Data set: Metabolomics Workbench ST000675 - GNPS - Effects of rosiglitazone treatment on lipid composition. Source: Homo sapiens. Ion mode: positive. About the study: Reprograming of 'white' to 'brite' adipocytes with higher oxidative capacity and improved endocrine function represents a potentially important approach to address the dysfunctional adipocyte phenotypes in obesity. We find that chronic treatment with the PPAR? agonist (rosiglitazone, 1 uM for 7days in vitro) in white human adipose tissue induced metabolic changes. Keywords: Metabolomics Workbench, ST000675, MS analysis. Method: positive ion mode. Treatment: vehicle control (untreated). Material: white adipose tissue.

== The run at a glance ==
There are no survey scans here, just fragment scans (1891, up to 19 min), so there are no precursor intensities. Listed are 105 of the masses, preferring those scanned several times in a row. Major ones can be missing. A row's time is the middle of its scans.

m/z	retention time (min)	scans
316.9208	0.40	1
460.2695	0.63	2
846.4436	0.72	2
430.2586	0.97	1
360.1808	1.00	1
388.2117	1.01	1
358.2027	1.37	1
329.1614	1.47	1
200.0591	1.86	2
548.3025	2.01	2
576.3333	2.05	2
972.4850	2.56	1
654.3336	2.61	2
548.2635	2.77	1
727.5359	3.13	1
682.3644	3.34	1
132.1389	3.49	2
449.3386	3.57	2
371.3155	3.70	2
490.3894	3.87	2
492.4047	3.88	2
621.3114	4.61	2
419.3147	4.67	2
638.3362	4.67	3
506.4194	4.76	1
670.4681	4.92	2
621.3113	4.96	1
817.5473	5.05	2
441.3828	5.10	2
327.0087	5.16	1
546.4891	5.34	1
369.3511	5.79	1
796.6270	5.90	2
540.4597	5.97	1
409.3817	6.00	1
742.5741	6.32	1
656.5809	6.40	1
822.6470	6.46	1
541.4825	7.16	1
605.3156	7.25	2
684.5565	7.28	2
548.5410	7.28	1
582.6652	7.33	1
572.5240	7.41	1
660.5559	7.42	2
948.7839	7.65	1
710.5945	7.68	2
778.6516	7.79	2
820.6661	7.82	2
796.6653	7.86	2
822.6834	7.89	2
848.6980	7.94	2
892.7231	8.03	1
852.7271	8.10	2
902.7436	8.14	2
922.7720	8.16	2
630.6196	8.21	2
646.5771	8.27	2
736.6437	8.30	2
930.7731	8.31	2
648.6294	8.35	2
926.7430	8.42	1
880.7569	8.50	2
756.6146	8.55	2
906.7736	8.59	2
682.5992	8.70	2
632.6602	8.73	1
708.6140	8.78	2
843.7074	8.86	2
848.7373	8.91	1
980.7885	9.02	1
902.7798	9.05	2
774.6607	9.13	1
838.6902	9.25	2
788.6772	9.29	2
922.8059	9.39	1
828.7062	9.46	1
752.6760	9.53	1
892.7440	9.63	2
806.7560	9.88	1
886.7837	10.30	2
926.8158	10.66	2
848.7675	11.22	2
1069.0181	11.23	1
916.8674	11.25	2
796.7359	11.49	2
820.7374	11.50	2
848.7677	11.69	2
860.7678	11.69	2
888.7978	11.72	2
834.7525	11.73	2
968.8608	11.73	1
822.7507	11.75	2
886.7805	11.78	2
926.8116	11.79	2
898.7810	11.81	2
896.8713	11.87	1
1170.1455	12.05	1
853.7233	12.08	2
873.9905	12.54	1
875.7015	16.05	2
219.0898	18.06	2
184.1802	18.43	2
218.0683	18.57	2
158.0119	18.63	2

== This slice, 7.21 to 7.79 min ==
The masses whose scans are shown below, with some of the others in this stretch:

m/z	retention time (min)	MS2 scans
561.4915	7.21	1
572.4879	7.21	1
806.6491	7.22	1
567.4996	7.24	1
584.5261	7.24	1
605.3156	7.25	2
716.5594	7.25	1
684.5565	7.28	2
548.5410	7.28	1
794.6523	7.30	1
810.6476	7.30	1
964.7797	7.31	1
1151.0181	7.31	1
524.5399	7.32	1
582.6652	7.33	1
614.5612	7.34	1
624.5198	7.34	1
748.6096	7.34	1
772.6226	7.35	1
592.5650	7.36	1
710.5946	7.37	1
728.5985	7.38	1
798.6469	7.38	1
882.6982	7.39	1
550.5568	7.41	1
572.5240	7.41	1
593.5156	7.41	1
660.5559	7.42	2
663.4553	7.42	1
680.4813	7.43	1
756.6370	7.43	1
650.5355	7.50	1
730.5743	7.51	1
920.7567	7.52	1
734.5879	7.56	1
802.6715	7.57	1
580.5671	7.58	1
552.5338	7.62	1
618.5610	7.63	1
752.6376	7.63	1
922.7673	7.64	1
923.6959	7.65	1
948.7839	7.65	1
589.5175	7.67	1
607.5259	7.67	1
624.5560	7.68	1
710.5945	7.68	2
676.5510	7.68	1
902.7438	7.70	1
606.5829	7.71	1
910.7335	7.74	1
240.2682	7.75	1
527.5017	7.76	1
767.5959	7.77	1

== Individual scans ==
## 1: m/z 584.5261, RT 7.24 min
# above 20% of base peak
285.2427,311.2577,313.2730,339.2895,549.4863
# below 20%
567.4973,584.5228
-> Lipid: DG 32:1 (C35H66O5, [M+NH4]+).
Fragment ions:
  285.2427 C17H33O3+
  311.2577 C19H35O3+
  313.2730 C19H37O3+
  339.2895 C21H39O3+
  549.4863 C35H65O4+ (H2O + NH3 lost)
  567.4973 C35H67O5+ (NH3 lost)
  584.5228 precursor

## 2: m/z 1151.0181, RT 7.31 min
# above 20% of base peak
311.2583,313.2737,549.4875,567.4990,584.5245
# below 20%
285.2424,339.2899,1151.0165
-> Appears at about the same time as scan 1, and the two masses fit one molecule, C35H66O5, as [M+NH4]+ there and [2M+NH4]+ here. That would make the ion C70H136NO10+.

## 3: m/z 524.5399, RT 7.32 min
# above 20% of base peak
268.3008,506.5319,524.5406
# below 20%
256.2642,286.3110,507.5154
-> Likely formula C34H69NO2 ([M+H]+, ion C34H70NO2+). (p = 0.99).
Fragment ions:
  256.2642 C16H34NO+
  268.3008 C18H38N+
  286.3110 C18H40NO+
  506.5319 C34H68NO+ (H2O lost)
  507.5154 C34H67O2+ (NH3 lost)
  524.5406 precursor

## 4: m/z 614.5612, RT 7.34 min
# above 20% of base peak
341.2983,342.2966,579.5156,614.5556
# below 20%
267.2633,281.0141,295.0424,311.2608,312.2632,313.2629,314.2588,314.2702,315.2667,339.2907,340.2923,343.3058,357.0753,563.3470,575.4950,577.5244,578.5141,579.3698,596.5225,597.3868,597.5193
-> Best ion formula, uncertain: C37H74NO5+. The selected precursor is its M+2 isotope peak.

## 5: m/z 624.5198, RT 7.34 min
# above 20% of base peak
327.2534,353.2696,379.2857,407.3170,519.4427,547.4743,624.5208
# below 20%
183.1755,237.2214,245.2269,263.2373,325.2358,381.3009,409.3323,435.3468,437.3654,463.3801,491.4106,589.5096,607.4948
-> Level 3: TG 34:2 | C37H66O6 | [M+NH4]+.
Fragment ions:
  263.2373 C18H31O+
  325.2358 C19H33O4+
  327.2534 C19H35O4+
  353.2696 C21H37O4+
  379.2857 C23H39O4+
  381.3009 C23H41O4+
  407.3170 C25H43O4+
  409.3323 C25H45O4+
  435.3468 C27H47O4+
  437.3654 C27H49O4+
  463.3801 C29H51O4+
  491.4106 C31H55O4+
  519.4427 C33H59O4+
  547.4743 C35H63O4+ (C2H7NO2 lost)
  607.4948 C37H67O6+ (NH3 lost)

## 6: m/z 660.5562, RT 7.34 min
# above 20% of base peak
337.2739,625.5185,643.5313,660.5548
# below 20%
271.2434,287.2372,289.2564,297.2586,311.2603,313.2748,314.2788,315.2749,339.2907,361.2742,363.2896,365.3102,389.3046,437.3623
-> DG 38:5, C41H70O5, [M+NH4]+; diacylglycerol by its class-specific fragments.
Fragment ions:
  287.2372 C20H31O+
  311.2603 C19H35O3+
  313.2748 C19H37O3+
  337.2739 C21H37O3+
  339.2907 C21H39O3+
  361.2742 C23H37O3+
  363.2896 C23H39O3+
  389.3046 C25H41O3+
  437.3623 C27H49O4+
  625.5185 C41H69O4+ (H2O + NH3 lost)
  643.5313 C41H71O5+ (NH3 lost)
  660.5548 precursor

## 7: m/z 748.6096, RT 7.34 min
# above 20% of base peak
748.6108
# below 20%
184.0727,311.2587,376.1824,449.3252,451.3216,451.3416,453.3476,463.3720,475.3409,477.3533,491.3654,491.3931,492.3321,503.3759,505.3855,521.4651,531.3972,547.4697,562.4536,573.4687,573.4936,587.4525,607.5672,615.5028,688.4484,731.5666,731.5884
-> Best ion formula, uncertain: C43H83NNaO7+. This ion alone may not settle the call. (p = 0.65).
Fragment ions:
  449.3252 C25H46NaO5+
  463.3720 C27H52NaO4+
  475.3409 C27H48NaO5+
  477.3533 C27H50NaO5+
  491.3931 C27H55O7+
  492.3321 C26H47NNaO6+
  503.3759 C29H52NaO5+
  505.3855 C29H54NaO5+
  531.3972 C31H56NaO5+
  573.4687 C33H65O7+
  615.5028 C37H68NaO5+
  731.5884 C43H80NaO7+ (NH3 lost)
  748.6108 precursor

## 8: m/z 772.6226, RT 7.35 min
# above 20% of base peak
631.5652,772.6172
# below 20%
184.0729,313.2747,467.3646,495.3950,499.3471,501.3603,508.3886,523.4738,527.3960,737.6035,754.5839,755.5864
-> [M+H]+ of PC O-36:2, C44H86NO7P (rule-based lipid annotation).
Fragment ions:
  184.0729 C5H15NO4P+
  467.3646 C28H52O3P+
  523.4738 C33H63O4+
  772.6172 precursor

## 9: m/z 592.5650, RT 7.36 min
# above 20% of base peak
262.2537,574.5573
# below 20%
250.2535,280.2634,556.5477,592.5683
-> A weak lead: Cer 38:2;O2, C38H73NO3, [M+H]+. (p = 0.59).
Fragment ions:
  250.2535 C17H32N+
  262.2537 C18H32N+
  280.2634 C18H34NO+
  556.5477 C38H70NO+ (2 H2O lost)
  574.5573 C38H72NO2+ (H2O lost)
  592.5683 precursor

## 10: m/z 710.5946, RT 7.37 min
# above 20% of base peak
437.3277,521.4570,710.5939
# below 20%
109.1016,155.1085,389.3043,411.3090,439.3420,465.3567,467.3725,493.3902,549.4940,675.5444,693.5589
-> Best ion formula, uncertain: C42H80NO7+.
Fragment ions:
  109.1016 C8H13+
  155.1085 C9H15O2+
  411.3090 C24H43O5+
  437.3277 C26H45O5+
  439.3420 C26H47O5+
  465.3567 C28H49O5+
  467.3725 C28H51O5+
  493.3902 C30H53O5+
  521.4570 C33H61O4+
  549.4940 C35H65O4+
  710.5939 precursor

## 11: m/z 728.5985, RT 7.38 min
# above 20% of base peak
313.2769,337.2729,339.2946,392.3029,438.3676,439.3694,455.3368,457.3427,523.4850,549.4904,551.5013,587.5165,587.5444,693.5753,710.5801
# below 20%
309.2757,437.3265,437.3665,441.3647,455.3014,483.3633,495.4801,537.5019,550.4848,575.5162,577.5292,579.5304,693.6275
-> Best ion formula, uncertain: C42H82NO8+. This ion alone may not settle the call. (p = 0.60).
Fragment ions:
  337.2729 C21H37O3+
  392.3029 C20H42NO6+
  437.3665 C27H49O4+
  455.3368 C26H47O6+
  495.4801 C32H63O3+
  549.4904 C35H65O4+
  550.4848 C34H64NO4+
  551.5013 C35H67O4+
  577.5292 C41H69O+
  579.5304 C37H71O4+
  587.5444 C39H71O3+

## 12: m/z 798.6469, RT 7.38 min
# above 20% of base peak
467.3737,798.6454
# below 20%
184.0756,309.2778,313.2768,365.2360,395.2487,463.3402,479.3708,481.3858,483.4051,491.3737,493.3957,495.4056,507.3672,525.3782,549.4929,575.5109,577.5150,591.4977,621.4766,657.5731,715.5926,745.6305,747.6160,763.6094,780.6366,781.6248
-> Mass differences fit NH3 to 781.6248, H2O to 780.6366, H2O + NH3 to 763.6094.

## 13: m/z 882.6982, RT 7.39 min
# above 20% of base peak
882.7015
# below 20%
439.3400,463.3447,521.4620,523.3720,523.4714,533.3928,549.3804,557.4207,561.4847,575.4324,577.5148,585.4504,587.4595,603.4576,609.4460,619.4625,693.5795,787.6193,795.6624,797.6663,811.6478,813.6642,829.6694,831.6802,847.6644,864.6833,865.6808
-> Mass differences fit NH3 to 865.6808, H2O + NH3 to 847.6644.

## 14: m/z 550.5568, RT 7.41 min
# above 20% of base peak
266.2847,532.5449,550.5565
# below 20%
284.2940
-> Ion formula C36H72NO2+; adduct and structure open. (p = 1.00).
Fragment ions:
  266.2847 C18H36N+
  284.2940 C18H38NO+
  532.5449 C36H70NO+ (H2O lost)
  550.5565 precursor

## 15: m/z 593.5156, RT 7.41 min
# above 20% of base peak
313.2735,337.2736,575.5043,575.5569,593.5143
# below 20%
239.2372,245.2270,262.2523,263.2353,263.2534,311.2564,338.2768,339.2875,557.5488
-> Likely formula C37H68O5 ([M+H]+, ion C37H69O5+). (p = 0.96). Likely class: Glycerolipids.
Fragment ions:
  245.2270 C18H29+
  263.2353 C18H31O+
  311.2564 C19H35O3+
  313.2735 C19H37O3+
  337.2736 C21H37O3+
  339.2875 C21H39O3+
  575.5043 C37H67O4+ (H2O lost)
  593.5143 precursor

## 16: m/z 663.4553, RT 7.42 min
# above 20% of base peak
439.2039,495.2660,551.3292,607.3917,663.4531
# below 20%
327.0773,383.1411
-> Putatively Tris(2,4-di-tert-butylphenyl)phosphate (C42H63O4P, [M+H]+): CC(C)(C)c1ccc(OP(=O)(Oc2ccc(C(C)(C)C)cc2C(C)(C)C)Oc2ccc(C(C)(C)C)cc2C(C)(C)C)c(C(C)(C)C)c1.
Fragment ions:
  383.1411 C22H24O4P+
  439.2039 C26H32O4P+
  495.2660 C30H40O4P+
  551.3292 C34H48O4P+
  607.3917 C38H56O4P+ (C4H8 lost)
  663.4531 precursor

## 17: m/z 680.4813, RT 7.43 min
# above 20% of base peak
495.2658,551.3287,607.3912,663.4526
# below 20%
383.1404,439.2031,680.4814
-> Elutes with scan 16, and the two masses fit one molecule, C42H63O4P, as [M+H]+ there and [M+NH4]+ here. [M+NH4]+ of C42H63O4P, probably Tris(2,4-di-tert-butylphenyl)phosphate, CC(C)(C)c1ccc(OP(=O)(Oc2ccc(C(C)(C)C)cc2C(C)(C)C)Oc2ccc(C(C)(C)C)cc2C(C)(C)C)c(C(C)(C)C)c1. (p = 0.73). Likely class: Organic phosphoric acids and derivatives.
Fragment ions:
  439.2031 C26H32O4P+
  495.2658 C30H40O4P+
  551.3287 C34H48O4P+
  607.3912 C38H56O4P+ (C4H11N lost)
  663.4526 C42H64O4P+ (NH3 lost)
  680.4814 precursor
Possible structures for C42H63O4P [M+NH4]+ (probability):
  73% Tris(2,4-di-tert-butylphenyl)phosphate, CC(C)(C)c1ccc(OP(=O)(Oc2ccc(C(C)(C)C)cc2C(C)(C)C)Oc2ccc(C(C)(C)C)cc2C(C)(C)C)c(C(C)(C)C)c1
  27% none of these

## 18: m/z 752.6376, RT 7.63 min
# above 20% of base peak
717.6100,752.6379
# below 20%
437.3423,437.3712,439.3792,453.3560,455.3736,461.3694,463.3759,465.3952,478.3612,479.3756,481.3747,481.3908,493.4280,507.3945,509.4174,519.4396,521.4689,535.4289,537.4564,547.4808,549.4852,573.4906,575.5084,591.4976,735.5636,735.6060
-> Ion formula C45H86NO7+; adduct and structure open. (p = 0.95). Likely class: Glycerolipids.
Fragment ions:
  439.3792 C27H51O4+
  453.3560 C27H49O5+
  455.3736 C27H51O5+
  463.3759 C29H51O4+
  465.3952 C29H53O4+
  479.3756 C29H51O5+
  481.3908 C29H53O5+
  493.4280 C31H57O4+
  509.4174 C31H57O5+
  519.4396 C33H59O4+
  537.4564 C33H61O5+
  549.4852 C35H65O4+
  575.5084 C37H67O4+
  591.4976 C37H67O5+
  717.6100 C45H81O6+ (H2O + NH3 lost)
  752.6379 precursor

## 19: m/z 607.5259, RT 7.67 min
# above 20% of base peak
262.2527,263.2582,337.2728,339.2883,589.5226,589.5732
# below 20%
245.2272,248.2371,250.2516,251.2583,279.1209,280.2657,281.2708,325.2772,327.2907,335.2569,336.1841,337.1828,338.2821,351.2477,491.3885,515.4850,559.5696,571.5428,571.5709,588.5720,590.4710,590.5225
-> Best ion formula, uncertain: C38H71O5+. This ion alone may not settle the call. (p = 0.67).
Fragment ions:
  245.2272 C18H29+
  325.2772 C20H37O3+
  327.2907 C20H39O3+
  335.2569 C21H35O3+
  337.2728 C21H37O3+
  339.2883 C21H39O3+
  515.4850 C35H63O2+ (C3H8O3 lost)
  589.5226 C38H69O4+ (H2O lost)

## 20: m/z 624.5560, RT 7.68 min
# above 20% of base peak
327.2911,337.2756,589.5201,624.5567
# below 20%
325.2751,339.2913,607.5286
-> Fragments are those of a diacylglycerol. Mass fits DG 35:2, C38H70O5, as [M+NH4]+.
Fragment ions:
  325.2751 C20H37O3+
  327.2911 C20H39O3+
  337.2756 C21H37O3+
  339.2913 C21H39O3+
  589.5201 C38H69O4+ (H2O + NH3 lost)
  607.5286 C38H71O5+ (NH3 lost)
  624.5567 precursor

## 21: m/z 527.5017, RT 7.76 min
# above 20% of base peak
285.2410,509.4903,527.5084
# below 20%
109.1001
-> Ion formula C33H67O4+; adduct and structure open. (p = 0.98). Likely class: Glycerolipids.
Fragment ions:
  109.1001 C8H13+
  285.2410 C17H33O3+
  509.4903 C33H65O3+ (H2O lost)
  527.5084 precursor

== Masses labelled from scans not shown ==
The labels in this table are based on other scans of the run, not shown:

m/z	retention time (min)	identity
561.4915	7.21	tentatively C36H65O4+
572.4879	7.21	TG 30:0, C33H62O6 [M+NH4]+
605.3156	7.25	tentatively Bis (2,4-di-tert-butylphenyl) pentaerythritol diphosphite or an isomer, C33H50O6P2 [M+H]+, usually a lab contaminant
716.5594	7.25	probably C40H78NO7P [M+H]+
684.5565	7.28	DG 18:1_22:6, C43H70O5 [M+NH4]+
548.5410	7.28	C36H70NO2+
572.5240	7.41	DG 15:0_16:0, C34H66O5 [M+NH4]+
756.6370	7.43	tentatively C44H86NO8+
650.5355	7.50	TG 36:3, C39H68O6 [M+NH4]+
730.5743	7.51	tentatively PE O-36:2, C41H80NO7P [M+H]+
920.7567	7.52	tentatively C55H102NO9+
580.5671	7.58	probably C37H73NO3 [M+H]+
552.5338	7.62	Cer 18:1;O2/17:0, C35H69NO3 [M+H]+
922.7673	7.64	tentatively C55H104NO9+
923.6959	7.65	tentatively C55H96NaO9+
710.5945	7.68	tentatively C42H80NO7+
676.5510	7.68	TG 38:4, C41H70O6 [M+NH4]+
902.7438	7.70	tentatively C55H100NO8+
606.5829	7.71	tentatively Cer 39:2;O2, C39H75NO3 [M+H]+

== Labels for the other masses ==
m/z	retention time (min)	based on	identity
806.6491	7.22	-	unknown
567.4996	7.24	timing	probably [M+H]+ of the molecule that gives 584.5261 (DG 32:1)
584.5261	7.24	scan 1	DG 32:1, C35H66O5 [M+NH4]+
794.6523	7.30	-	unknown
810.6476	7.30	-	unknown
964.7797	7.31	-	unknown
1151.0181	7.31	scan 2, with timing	probably [2M+NH4]+ of the molecule that gives 584.5261 (DG 32:1)
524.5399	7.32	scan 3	probably C34H69NO2 [M+H]+
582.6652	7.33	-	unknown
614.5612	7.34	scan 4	perhaps an isotope peak of C37H74NO5+
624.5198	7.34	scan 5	TG 34:2, C37H66O6 [M+NH4]+
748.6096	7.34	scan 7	tentatively C43H83NNaO7+
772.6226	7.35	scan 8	PC O-36:2, C44H86NO7P [M+H]+
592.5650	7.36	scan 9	tentatively Cer 38:2;O2, C38H73NO3 [M+H]+
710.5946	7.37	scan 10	tentatively C42H80NO7+
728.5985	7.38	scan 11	tentatively C42H82NO8+
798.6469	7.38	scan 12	unknown
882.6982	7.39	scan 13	unknown
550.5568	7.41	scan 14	C36H72NO2+
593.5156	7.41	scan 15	probably C37H68O5 [M+H]+
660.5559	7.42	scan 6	DG 38:5, C41H70O5 [M+NH4]+
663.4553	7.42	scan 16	putatively Tris(2,4-di-tert-butylphenyl)phosphate, C42H63O4P [M+H]+, usually a lab contaminant
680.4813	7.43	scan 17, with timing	probably [M+NH4]+ of the molecule that gives 663.4553 (putatively Tris(2,4-di-tert-butylphenyl)phosphate), usually a lab contaminant
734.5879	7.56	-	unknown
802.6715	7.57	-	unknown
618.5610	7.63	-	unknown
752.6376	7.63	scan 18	C45H86NO7+
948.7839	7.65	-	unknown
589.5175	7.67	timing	probably [M+H-H2O]+ of the molecule that gives 624.5560 (DG 35:2)
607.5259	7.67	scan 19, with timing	probably [M+H]+ of the molecule that gives 624.5560 (DG 35:2)
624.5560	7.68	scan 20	DG 35:2, C38H70O5 [M+NH4]+
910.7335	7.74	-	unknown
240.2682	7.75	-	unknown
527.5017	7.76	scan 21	C33H67O4+
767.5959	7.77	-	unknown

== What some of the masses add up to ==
- At 7.24 min, 3 masses probably come from one molecule, DG 32:1 (C35H66O5): 584.5261 [M+NH4]+, 567.4996 [M+H]+ and 1151.0181 [2M+NH4]+.
- At 7.42 min, 2 masses probably come from one molecule, putatively Tris(2,4-di-tert-butylphenyl)phosphate (C42H63O4P), usually a lab contaminant: 663.4553 [M+H]+ and 680.4813 [M+NH4]+.
- At 7.68 min, 3 masses probably come from one molecule, DG 35:2 (C38H70O5): 624.5560 [M+NH4]+, 607.5259 [M+H]+ and 589.5175 [M+H-H2O]+.